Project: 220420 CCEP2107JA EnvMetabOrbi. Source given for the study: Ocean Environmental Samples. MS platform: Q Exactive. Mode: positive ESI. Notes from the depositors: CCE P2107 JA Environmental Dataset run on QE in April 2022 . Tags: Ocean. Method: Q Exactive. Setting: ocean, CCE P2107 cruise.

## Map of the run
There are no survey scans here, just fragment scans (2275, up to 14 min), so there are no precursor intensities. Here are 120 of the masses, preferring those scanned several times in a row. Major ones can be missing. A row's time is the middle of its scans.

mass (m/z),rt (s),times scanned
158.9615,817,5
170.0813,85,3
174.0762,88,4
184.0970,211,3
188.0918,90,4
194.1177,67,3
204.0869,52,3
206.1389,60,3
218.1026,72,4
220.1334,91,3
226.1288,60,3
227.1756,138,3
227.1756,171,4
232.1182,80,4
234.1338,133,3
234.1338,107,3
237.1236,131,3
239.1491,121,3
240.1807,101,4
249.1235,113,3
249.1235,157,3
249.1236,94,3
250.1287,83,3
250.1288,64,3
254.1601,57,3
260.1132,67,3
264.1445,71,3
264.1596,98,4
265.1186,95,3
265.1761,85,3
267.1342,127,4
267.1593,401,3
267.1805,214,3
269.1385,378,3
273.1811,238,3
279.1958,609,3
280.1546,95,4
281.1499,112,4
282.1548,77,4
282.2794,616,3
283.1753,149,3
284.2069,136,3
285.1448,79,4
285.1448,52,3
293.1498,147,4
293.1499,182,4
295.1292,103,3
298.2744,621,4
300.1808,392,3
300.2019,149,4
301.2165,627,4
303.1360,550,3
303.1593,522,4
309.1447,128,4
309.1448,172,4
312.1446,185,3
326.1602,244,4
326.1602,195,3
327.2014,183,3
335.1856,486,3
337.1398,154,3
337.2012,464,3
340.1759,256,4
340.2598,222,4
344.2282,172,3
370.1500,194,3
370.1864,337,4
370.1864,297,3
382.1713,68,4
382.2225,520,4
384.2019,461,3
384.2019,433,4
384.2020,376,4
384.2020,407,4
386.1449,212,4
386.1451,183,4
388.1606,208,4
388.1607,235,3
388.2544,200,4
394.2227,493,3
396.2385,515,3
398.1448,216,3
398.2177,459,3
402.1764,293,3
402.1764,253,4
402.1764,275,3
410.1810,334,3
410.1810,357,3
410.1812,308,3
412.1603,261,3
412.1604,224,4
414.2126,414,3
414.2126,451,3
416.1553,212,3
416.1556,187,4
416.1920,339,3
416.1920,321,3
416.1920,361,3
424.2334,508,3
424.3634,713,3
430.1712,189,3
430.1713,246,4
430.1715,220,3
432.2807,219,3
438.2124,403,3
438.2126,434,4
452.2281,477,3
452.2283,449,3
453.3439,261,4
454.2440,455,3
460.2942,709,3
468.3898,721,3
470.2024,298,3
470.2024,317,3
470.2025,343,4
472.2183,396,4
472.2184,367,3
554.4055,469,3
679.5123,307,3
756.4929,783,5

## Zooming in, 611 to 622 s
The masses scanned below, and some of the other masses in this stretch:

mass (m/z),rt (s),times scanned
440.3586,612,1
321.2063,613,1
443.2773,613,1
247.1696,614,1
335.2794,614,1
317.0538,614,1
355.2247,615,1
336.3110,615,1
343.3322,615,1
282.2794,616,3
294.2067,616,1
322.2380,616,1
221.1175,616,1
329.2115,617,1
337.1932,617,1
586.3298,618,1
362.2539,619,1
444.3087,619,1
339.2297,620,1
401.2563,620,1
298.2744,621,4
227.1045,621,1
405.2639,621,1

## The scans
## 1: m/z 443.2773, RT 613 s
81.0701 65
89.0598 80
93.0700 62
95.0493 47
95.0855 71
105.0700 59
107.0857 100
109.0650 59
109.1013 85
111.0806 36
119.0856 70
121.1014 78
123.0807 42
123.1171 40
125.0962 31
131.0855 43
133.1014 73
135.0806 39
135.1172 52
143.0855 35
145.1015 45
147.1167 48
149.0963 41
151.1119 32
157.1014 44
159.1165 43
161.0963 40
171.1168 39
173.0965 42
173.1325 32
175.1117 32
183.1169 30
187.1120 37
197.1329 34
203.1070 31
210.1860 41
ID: Ion C25H40NaO5+, likely [M+Na]+ of C25H40O5; structure open.

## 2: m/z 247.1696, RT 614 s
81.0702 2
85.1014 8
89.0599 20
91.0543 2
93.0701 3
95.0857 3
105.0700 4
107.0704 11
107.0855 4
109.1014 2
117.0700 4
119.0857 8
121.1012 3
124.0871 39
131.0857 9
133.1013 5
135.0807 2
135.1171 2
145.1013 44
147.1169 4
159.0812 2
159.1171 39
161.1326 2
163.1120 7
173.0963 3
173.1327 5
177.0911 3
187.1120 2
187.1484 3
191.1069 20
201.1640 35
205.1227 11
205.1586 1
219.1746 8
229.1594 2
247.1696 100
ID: Composition C16H23O2+; not identified further.

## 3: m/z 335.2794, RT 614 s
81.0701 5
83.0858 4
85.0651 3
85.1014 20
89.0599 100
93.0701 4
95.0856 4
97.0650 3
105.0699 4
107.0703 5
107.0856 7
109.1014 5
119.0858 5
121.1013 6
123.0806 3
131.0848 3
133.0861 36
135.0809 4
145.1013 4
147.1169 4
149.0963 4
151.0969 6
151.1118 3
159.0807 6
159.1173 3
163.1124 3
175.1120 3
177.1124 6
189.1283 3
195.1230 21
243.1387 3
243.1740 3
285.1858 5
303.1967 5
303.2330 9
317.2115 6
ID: Ion C18H39O5+, likely [M+H]+ of C18H38O5; structure open. Likely class: Organooxygen compounds.

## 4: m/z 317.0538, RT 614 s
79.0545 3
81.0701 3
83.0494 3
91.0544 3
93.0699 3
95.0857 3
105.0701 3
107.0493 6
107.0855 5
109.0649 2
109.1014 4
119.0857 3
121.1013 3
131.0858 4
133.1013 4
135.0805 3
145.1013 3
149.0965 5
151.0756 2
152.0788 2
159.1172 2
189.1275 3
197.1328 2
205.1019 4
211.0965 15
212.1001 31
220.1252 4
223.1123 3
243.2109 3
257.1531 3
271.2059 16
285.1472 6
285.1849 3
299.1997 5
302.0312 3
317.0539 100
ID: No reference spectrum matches. No formula scored well. Low-mass fragments fit 109.1014 C8H13+, 107.0855 C8H11+, 107.0493 C7H7O+, 93.0699 C7H9+, 81.0701 C6H9+.

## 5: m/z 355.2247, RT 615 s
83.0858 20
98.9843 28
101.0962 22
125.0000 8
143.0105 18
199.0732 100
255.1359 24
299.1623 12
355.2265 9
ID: Ion C16H36O6P+, likely [M+H]+ of C16H35O6P; structure open. Likely class: Organic phosphoric acids and derivatives.
Possible structures for C16H35O6P [M+H]+ (probability):
- CCCCOCCOP(=O)(OCCCC)OCCOCCCC (in silico): 22%
- none of these: 78%

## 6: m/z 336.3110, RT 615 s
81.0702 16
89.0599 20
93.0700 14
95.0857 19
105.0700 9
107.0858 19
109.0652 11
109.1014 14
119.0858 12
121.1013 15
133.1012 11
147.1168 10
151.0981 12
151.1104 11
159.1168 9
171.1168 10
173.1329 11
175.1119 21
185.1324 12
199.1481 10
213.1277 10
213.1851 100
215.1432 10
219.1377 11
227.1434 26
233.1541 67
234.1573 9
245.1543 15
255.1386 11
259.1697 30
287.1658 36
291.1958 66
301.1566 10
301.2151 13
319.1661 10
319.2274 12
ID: Tentative composition C18H42NO4+. The call may need more than this one scan. Much of the strong signal is not assigned to this ion.

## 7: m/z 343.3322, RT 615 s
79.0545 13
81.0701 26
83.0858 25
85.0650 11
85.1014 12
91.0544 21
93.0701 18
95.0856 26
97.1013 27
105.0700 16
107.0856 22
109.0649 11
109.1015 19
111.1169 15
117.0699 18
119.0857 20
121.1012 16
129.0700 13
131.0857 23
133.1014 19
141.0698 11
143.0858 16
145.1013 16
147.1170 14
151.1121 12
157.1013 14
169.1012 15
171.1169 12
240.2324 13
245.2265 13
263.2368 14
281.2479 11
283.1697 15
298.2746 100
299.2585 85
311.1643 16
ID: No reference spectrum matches. No formula scored well. Mass differences fit C2H7N to 298.2746. Low-mass fragments fit 131.0857 C10H11+, 97.1013 C7H13+, 95.0856 C7H11+, 83.0858 C6H11+, 81.0701 C6H9+.

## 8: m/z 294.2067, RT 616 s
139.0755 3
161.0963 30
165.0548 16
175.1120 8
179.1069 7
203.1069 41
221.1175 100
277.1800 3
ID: Composition C17H28NO3+; not identified further. Likely class: Benzene and substituted derivatives.

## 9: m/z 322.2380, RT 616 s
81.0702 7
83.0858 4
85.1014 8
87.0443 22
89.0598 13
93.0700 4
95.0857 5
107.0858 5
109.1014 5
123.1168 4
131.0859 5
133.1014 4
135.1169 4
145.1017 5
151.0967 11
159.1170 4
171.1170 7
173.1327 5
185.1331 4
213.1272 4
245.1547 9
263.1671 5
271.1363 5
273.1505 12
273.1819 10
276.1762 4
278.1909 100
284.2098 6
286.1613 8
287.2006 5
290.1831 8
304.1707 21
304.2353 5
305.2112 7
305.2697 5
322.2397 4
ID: Ion C19H32NO3+, likely [M+NH4]+ of C19H28O3; structure open. Much of the strong signal is not assigned to this ion.

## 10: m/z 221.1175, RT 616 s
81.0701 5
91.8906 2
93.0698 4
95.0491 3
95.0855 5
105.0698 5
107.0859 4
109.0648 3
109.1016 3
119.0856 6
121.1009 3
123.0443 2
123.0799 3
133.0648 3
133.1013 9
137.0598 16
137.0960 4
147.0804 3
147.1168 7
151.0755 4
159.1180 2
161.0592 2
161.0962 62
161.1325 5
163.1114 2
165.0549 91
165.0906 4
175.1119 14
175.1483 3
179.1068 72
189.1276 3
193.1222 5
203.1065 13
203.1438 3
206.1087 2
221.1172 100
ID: Composition C13H17O3+; not identified further.

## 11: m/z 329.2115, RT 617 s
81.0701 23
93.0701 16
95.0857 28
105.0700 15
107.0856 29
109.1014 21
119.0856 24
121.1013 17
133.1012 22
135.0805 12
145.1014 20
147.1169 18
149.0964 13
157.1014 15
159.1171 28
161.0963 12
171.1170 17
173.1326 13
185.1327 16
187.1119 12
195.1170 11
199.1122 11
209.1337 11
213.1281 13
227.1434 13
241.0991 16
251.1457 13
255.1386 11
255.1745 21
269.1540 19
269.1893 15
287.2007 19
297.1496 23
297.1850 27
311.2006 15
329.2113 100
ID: Composition C21H29O3+; not identified further.

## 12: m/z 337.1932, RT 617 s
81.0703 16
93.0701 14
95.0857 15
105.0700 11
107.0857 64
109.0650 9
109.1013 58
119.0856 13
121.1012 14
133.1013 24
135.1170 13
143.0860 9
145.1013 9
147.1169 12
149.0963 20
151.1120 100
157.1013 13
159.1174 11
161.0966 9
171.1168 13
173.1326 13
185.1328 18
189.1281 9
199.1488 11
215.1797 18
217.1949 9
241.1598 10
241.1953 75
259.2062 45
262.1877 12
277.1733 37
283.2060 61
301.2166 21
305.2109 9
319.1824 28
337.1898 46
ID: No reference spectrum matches. Formula candidates: C20H30ClO2+, score 0.41. Mass differences fit H2O to 319.1824, HCl to 301.2166, C2H4O2 to 277.1733. Low-mass fragments fit 151.1120 C10H15O+, 149.0963 C10H13O+, 133.1013 C10H13+, 109.1013 C8H13+, 107.0857 C8H11+.

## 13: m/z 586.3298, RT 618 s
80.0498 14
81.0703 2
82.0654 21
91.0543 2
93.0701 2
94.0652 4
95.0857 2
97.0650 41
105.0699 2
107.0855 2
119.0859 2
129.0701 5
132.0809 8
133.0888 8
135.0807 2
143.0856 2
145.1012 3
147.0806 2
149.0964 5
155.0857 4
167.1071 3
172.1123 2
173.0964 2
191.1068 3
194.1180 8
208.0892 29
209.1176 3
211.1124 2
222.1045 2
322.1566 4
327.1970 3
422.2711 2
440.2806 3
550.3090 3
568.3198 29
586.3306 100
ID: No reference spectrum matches. Formula candidates: C33H49NO6P+, score 0.87. Mass differences fit H2O to 568.3198. Low-mass fragments fit 132.0809 C9H10N+, 129.0701 C10H9+, 97.0650 C6H9O+, 82.0654 C5H8N+, 80.0498 C5H6N+.

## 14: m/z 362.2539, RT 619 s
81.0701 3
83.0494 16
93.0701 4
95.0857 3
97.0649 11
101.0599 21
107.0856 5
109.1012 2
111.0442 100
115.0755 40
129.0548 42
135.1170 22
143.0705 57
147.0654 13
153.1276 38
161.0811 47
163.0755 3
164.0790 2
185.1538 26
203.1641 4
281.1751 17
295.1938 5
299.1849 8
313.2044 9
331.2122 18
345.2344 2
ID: Ion C18H36NO6+, likely [M+NH4]+ of C18H32O6; structure open. Likely class: Fatty Acyls.

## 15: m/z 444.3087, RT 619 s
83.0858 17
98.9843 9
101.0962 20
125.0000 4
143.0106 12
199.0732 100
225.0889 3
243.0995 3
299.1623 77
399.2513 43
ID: Ion C20H47NO7P+, likely [M+NH4]+ of C20H43O7P; structure open.
Possible structures for C20H43O7P [M+NH4]+ (probability):
- CCCCCCOCCOP(=O)(OCCOCCCC)OCCOCCCC (in silico): 10%
- none of these: 90%

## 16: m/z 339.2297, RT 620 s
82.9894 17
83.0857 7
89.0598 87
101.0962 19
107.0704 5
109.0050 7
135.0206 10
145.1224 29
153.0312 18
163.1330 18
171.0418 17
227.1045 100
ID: Tentative composition C16H36O5P+.

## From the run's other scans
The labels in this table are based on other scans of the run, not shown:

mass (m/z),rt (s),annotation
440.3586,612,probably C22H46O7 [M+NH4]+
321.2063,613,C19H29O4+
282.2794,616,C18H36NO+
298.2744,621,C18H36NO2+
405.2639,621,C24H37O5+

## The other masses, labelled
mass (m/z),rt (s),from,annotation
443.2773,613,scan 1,probably C25H40O5 [M+Na]+
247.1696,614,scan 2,C16H23O2+
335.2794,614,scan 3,probably C18H38O5 [M+H]+
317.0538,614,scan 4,unlabelled
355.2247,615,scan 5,probably C16H35O6P [M+H]+
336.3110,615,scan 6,"tentatively C18H42NO4+ (the spectrum may be mixed), in a PEG-type series, so probably a contaminant"
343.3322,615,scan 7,unlabelled
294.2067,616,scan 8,C17H28NO3+
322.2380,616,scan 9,probably C19H28O3 [M+NH4]+ (the spectrum may be mixed)
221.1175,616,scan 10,C13H17O3+
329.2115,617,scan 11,C21H29O3+
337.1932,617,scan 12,unlabelled
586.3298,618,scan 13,unlabelled
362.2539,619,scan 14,probably C18H32O6 [M+NH4]+
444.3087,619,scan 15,probably C20H43O7P [M+NH4]+
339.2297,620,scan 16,tentatively C16H36O5P+
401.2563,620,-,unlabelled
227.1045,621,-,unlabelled